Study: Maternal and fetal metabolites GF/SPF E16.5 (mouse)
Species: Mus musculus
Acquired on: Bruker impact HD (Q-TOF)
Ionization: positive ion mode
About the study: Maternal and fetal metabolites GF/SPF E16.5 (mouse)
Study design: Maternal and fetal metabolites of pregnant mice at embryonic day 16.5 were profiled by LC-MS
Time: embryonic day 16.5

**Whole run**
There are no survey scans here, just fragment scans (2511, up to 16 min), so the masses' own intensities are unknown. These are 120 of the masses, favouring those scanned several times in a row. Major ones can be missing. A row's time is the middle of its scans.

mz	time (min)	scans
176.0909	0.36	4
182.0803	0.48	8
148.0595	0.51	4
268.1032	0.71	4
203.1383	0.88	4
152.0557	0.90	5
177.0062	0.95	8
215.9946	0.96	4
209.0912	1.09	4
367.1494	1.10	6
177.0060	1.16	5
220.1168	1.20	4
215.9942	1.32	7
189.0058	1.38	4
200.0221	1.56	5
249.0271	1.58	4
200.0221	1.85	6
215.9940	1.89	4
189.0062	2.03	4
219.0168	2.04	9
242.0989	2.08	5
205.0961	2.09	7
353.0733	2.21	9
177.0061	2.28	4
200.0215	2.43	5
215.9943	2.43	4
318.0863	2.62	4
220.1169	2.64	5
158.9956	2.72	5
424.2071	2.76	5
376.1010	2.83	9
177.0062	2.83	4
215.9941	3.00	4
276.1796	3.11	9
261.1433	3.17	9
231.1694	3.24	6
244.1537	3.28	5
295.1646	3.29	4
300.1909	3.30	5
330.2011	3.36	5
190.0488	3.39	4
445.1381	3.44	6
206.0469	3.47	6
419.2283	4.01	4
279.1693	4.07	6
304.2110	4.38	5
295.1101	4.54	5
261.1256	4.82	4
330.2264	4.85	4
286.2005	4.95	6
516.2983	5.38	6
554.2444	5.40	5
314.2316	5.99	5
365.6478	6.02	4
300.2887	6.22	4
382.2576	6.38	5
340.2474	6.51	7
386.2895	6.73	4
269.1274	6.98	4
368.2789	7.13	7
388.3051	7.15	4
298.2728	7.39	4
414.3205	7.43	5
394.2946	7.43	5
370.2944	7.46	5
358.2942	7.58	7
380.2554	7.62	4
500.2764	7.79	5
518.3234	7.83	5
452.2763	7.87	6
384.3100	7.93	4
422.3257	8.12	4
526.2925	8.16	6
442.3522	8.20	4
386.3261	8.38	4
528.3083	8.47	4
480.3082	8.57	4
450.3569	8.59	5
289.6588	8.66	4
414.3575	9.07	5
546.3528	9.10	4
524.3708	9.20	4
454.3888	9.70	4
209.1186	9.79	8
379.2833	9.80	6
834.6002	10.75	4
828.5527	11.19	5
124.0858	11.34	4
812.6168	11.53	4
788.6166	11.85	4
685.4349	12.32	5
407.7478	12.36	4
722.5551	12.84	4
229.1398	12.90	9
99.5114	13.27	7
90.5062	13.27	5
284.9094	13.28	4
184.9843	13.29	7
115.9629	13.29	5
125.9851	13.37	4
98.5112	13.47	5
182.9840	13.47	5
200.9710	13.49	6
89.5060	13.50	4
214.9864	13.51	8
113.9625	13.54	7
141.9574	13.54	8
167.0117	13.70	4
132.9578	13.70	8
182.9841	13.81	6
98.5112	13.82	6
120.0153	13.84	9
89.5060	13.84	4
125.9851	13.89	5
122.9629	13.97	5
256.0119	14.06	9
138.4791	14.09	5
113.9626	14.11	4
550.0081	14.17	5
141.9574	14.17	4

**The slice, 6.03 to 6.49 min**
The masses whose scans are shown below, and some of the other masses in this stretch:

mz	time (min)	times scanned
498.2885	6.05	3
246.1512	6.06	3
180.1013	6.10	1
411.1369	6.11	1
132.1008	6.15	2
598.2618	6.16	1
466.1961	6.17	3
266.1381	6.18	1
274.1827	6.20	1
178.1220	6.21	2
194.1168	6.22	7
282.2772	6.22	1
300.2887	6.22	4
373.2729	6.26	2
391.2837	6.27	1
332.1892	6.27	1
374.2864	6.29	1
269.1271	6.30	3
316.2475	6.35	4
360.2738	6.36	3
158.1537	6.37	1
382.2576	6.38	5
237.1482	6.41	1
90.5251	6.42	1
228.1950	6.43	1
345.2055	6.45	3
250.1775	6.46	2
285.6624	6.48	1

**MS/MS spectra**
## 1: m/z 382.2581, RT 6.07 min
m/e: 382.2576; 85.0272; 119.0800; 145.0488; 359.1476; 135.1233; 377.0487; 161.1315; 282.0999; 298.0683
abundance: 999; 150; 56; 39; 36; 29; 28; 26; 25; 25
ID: Low-mass fragments fit 161.1315 C12H17+, 119.0800 C4H11N2O2+. Formula: undetermined. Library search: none.

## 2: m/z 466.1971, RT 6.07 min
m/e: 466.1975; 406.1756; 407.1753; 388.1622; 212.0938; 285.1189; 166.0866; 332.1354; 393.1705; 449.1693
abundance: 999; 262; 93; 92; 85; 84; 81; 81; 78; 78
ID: Precursor loses NH3 to 449.1693, C2H4O2 to 406.1756. Formula: undetermined. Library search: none.

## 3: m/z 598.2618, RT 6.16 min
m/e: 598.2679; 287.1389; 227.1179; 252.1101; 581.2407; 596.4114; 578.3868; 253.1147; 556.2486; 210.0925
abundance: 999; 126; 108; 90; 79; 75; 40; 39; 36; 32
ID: Precursor loses C2H2O to 556.2486. Formula: undetermined. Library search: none.

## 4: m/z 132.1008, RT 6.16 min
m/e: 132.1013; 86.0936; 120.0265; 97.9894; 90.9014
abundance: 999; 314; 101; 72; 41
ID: Best ion formula, uncertain: C6H14NO2+.

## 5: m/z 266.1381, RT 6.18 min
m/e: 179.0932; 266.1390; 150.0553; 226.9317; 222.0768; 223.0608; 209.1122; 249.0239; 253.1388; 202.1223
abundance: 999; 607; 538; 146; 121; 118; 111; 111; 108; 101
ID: Best ion formula, uncertain: C14H20NO4+.
Assigned peaks: 150.0553 = C8H8NO2+ | 202.1223 = C13H16NO+ | 266.1390 = C14H20NO4+ precursor

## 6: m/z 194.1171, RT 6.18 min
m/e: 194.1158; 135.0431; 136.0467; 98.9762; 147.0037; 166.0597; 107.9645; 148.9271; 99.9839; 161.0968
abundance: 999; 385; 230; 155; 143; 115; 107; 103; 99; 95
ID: Best ion formula, uncertain: C11H16NO2+.

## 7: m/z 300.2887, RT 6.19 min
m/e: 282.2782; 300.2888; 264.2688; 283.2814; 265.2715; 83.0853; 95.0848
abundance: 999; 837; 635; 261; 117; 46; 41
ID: Precursor loses H2O to 282.2782. Candidate ion formulas, none certain: C18H38NO2+, score 0.94. Top candidate: [M+H]+ of C18H37NO2. If C18H38NO2+: fragments: 282.2782 C18H36NO+, 264.2688 C18H34N+, 95.0848 C7H11+, 83.0853 C6H11+. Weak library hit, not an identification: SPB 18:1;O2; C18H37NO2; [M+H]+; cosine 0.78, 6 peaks.

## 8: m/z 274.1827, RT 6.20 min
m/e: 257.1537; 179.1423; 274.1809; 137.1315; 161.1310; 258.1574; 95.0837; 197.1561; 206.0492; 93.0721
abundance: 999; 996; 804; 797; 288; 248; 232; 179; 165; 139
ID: Precursor loses NH3 to 257.1537. Candidate ion formulas, none certain: C14H28NO2S+, score 0.53. Top candidate: [M+H]+ of C14H27NO2S. If C14H28NO2S+: peaks explained: 257.1537 C14H25O2S+, 179.1423 C12H19O+, 161.1310 C12H17+, 137.1315 C10H17+, 95.0837 C7H11+. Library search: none.

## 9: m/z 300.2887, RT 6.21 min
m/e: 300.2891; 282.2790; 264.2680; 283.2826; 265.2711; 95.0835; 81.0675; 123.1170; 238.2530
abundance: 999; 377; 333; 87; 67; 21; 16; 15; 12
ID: Likely formula C18H37NO2 ([M+H]+, ion C18H38NO2+).
Assigned peaks: 95.0835 = C7H11+ | 264.2680 = C18H34N+ | 282.2790 = C18H36NO+ | 300.2891 = C18H38NO2+ precursor

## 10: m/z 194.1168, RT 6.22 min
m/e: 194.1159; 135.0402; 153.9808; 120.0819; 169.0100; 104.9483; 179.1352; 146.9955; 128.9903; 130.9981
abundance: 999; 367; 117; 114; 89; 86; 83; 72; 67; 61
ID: Best ion formula, uncertain: C11H16NO2+. This scan alone may not settle the call.

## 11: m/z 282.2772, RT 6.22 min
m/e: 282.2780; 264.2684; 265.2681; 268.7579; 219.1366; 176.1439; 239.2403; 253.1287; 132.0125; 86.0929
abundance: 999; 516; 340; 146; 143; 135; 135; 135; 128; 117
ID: Best ion formula, uncertain: C18H36NO+.

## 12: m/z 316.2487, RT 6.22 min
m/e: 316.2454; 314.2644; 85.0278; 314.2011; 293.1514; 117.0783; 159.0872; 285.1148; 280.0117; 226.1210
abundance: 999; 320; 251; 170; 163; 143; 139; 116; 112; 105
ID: Composition C17H34NO4+; not identified further. This scan alone may not settle the call.

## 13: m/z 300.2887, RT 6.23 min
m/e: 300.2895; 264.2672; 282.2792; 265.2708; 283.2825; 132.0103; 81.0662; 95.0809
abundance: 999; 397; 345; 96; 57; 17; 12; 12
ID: Likely formula C18H37NO2 ([M+H]+, ion C18H38NO2+).
Assigned peaks: 264.2672 = C18H34N+ | 282.2792 = C18H36NO+ | 300.2895 = C18H38NO2+ precursor

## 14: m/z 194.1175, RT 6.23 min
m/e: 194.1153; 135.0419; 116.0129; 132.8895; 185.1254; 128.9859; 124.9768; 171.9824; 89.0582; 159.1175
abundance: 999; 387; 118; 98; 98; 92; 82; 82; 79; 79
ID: Best ion formula, uncertain: C11H16NO2+.

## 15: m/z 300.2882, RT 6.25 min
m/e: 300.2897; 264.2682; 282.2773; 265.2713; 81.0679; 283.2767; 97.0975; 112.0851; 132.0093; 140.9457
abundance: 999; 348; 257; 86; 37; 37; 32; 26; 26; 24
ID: Precursor loses H2O to 282.2773. Candidate ion formulas, none certain: C18H38NO2+, score 0.90. Top candidate: [M+H]+ of C18H37NO2. If C18H38NO2+: peaks explained: 282.2773 C18H36NO+, 264.2682 C18H34N+, 81.0679 C6H9+. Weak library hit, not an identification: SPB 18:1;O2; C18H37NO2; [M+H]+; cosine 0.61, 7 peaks.

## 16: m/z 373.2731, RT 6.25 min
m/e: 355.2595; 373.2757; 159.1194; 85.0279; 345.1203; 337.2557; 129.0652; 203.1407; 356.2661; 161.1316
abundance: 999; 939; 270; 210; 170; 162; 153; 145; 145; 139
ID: Precursor loses H2O to 355.2595. Low-mass fragments fit 161.1316 C12H17+, 85.0279 C4H5O2+. Formula: undetermined. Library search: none.

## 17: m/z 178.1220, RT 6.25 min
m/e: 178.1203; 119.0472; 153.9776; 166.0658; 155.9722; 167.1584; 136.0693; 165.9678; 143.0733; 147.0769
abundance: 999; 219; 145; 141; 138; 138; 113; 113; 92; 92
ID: Best ion formula, uncertain: C11H16NO+.

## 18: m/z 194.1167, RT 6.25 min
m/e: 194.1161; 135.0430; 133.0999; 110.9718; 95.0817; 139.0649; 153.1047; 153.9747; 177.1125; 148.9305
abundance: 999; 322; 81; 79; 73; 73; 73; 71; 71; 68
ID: Likely formula C11H15NO2 ([M+H]+, ion C11H16NO2+).

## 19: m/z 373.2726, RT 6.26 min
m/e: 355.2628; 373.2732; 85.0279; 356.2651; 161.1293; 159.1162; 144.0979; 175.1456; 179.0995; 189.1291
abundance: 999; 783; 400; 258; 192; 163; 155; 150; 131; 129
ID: Composition C24H37O3+; not identified further.
Assigned peaks: 85.0279 = C4H5O2+ | 159.1162 = C12H15+ | 175.1456 = C13H19+ | 355.2628 = C24H35O2+ | 373.2732 = C24H37O3+ precursor

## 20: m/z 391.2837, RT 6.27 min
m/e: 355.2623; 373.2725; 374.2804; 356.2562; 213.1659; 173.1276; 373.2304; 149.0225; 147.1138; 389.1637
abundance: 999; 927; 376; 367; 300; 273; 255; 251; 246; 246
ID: Composition C24H39O4+; not identified further. Much of the strong signal is not assigned to this ion.

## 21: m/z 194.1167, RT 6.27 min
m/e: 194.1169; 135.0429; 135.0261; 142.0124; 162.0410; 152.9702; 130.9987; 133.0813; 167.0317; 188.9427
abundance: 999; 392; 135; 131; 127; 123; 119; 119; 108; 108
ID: Best ion formula, uncertain: C11H16NO2+.

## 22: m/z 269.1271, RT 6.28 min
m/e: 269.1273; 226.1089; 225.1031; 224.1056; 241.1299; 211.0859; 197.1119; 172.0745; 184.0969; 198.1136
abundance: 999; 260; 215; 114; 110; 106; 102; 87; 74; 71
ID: Likely formula C16H16N2O2 ([M+H]+, ion C16H17N2O2+).
Assigned peaks: 172.0745 = C11H10NO+ | 211.0859 = C13H11N2O+ | 224.1056 = C15H14NO+ | 241.1299 = C15H17N2O+ | 269.1273 = C16H17N2O2+ precursor
Possible structures for C16H16N2O2 [M+H]+ (probability): 7% COc1ccc2c3c([nH]c2c1)C1=CCCC(=O)N1CC3 | 4% CC1=CC2Cc3[nH]c(=O)ccc3C3(C1)NC(=O)C(C)=C23 | 4% COc1ccc2c3c([nH]c2c1)C1=CC(=O)CCN1CC3 | 3% C=C1C=C(C)c2cc3c(C)cc(O)nc3c(O)c2N1C | 3% COc1ccc2[nH]c3c(c2c1)CCN1C(=O)CCC=C31 | 79% other

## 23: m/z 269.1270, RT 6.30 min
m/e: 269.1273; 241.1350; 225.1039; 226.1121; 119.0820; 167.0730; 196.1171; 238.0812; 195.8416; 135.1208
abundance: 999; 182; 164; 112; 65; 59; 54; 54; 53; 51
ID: Composition C16H17N2O2+; not identified further. This scan alone may not settle the call.

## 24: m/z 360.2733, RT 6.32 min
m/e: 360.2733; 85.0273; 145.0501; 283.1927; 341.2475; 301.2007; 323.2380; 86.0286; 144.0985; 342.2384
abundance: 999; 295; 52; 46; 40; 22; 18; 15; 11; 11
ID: Best ion formula, uncertain: C19H38NO5+. This scan alone may not settle the call.
Assigned peaks: 85.0273 = C4H5O2+ | 301.2007 = C16H29O5+ | 360.2733 = C19H38NO5+ precursor

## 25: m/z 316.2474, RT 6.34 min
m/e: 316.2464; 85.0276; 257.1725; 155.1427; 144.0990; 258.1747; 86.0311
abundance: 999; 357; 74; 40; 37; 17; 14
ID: Composition C17H34NO4+; not identified further. Class: Fatty Acyls.
Assigned peaks: 85.0276 = C4H5O2+ | 155.1427 = C10H19O+ | 257.1725 = C14H25O4+ | 316.2464 = C17H34NO4+ precursor

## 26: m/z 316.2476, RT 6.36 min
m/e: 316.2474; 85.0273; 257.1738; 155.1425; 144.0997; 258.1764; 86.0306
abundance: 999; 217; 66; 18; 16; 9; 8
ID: CAR 10:0, C17H33NO4, [M+H]+; acylcarnitine by its class-specific fragments. The spectrum gives chain length, not branching or attachment site.
Assigned peaks: 85.0273 = C4H5O2+ | 144.0997 = C7H14NO2+ | 155.1425 = C10H19O+ | 257.1738 = C14H25O4+ | 316.2474 = C17H34NO4+ precursor

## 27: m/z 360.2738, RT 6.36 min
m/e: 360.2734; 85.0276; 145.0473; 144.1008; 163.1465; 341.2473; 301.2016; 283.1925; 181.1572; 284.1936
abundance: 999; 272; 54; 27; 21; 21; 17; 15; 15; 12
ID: Level 3: CAR 12:0;O | C19H37NO5 | [M+H]+.
Assigned peaks: 85.0276 = C4H5O2+ | 144.1008 = C7H14NO2+ | 145.0473 = C6H9O4+ | 163.1465 = C12H19+ | 181.1572 = C12H21O+ | 301.2016 = C16H29O5+ | 360.2734 = C19H38NO5+ precursor

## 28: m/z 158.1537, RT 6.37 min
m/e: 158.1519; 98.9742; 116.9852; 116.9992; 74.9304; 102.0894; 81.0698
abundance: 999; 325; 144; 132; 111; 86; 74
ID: Best ion formula, uncertain: C9H20NO+.

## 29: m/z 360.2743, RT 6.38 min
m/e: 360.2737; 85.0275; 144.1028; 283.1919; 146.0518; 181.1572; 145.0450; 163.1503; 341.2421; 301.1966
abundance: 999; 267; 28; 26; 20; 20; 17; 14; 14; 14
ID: Best ion formula, uncertain: C19H38NO5+. Class: Fatty Acyls.
Assigned peaks: 85.0275 = C4H5O2+ | 181.1572 = C12H21O+ | 301.1966 = C16H29O5+ | 360.2737 = C19H38NO5+ precursor

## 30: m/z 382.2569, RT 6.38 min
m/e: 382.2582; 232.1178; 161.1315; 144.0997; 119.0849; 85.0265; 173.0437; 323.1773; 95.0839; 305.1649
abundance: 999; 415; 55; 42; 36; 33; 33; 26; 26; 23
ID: Appears at about the same time as scan 27, and the two masses fit one molecule, C19H37NO5, as [M+H]+ there and [M+Na]+ here. Going by this scan only: Low-mass fragments fit 161.1315 C12H17+, 119.0849 C9H11+. Candidate ion formulas, none certain: C21H36NO5+, score 0.40. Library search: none.

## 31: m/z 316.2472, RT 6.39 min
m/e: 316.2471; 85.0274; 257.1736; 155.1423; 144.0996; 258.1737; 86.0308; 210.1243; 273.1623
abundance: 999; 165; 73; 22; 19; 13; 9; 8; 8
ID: Lipid: CAR 10:0 (C17H33NO4, [M+H]+).
Assigned peaks: 85.0274 = C4H5O2+ | 144.0996 = C7H14NO2+ | 155.1423 = C10H19O+ | 257.1736 = C14H25O4+ | 316.2471 = C17H34NO4+ precursor

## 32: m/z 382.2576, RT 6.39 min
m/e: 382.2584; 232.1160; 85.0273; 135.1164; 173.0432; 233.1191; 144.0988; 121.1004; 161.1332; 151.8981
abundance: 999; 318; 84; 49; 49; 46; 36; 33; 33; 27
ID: Appears at about the same time as scan 27, and the two masses fit one molecule, C19H37NO5, as [M+H]+ there and [M+Na]+ here. Going by this scan only: Low-mass fragments fit 135.1164 C10H15+, 121.1004 C9H13+. Candidate ion formulas, none certain: C21H36NO5+, score 0.25. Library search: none.

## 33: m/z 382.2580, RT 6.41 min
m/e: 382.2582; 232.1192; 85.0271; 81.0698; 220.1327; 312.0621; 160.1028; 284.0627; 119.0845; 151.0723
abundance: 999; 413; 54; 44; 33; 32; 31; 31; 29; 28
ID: Comes out with scan 27, and the two masses fit one molecule, C19H37NO5, as [M+H]+ there and [M+Na]+ here. From this scan alone: Low-mass fragments fit 81.0698 C6H9+. Formula: undetermined. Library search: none.

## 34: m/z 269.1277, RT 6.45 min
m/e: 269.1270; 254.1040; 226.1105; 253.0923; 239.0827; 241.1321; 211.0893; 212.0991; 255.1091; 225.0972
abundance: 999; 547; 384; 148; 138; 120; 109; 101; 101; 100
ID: Likely formula C16H16N2O2 ([M+H]+, ion C16H17N2O2+).
Assigned peaks: 241.1321 = C15H17N2O+ | 269.1270 = C16H17N2O2+ precursor

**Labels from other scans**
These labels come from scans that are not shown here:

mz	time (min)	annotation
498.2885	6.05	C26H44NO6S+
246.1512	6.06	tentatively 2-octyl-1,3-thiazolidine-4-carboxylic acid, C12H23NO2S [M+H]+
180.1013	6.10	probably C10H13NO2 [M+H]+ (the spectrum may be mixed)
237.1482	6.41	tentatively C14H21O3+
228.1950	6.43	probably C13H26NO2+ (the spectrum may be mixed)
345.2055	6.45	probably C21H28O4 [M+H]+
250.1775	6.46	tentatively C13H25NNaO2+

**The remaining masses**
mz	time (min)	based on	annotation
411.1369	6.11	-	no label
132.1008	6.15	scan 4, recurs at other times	tentatively C6H14NO2+ (perhaps background, or a peak's tail)
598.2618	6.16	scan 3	no label
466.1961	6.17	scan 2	no label
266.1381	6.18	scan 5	tentatively C14H20NO4+
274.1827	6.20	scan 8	no label
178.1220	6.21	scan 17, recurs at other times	tentatively C11H16NO+ (perhaps background, or a peak's tail)
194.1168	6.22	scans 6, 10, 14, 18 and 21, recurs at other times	probably C11H15NO2 [M+H]+ (perhaps background, or a peak's tail)
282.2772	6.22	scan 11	tentatively C18H36NO+
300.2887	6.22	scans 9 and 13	probably C18H37NO2 [M+H]+
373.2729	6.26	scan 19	C24H37O3+
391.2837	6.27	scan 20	probably C24H39O4+ (the spectrum may be mixed)
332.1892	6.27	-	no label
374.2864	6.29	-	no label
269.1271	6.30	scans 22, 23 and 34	probably C16H16N2O2 [M+H]+
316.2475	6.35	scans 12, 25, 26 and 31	CAR 10:0, C17H33NO4 [M+H]+
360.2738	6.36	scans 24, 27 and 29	CAR 12:0;O, C19H37NO5 [M+H]+
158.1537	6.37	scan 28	tentatively C9H20NO+
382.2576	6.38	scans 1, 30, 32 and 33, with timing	probably [M+Na]+ of the molecule that gives 360.2738 (CAR 12:0;O)
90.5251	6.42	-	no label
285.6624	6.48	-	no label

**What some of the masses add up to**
- At 6.36 min, 2 masses probably come from one molecule, CAR 12:0;O (C19H37NO5): 360.2738 [M+H]+ and 382.2576 [M+Na]+.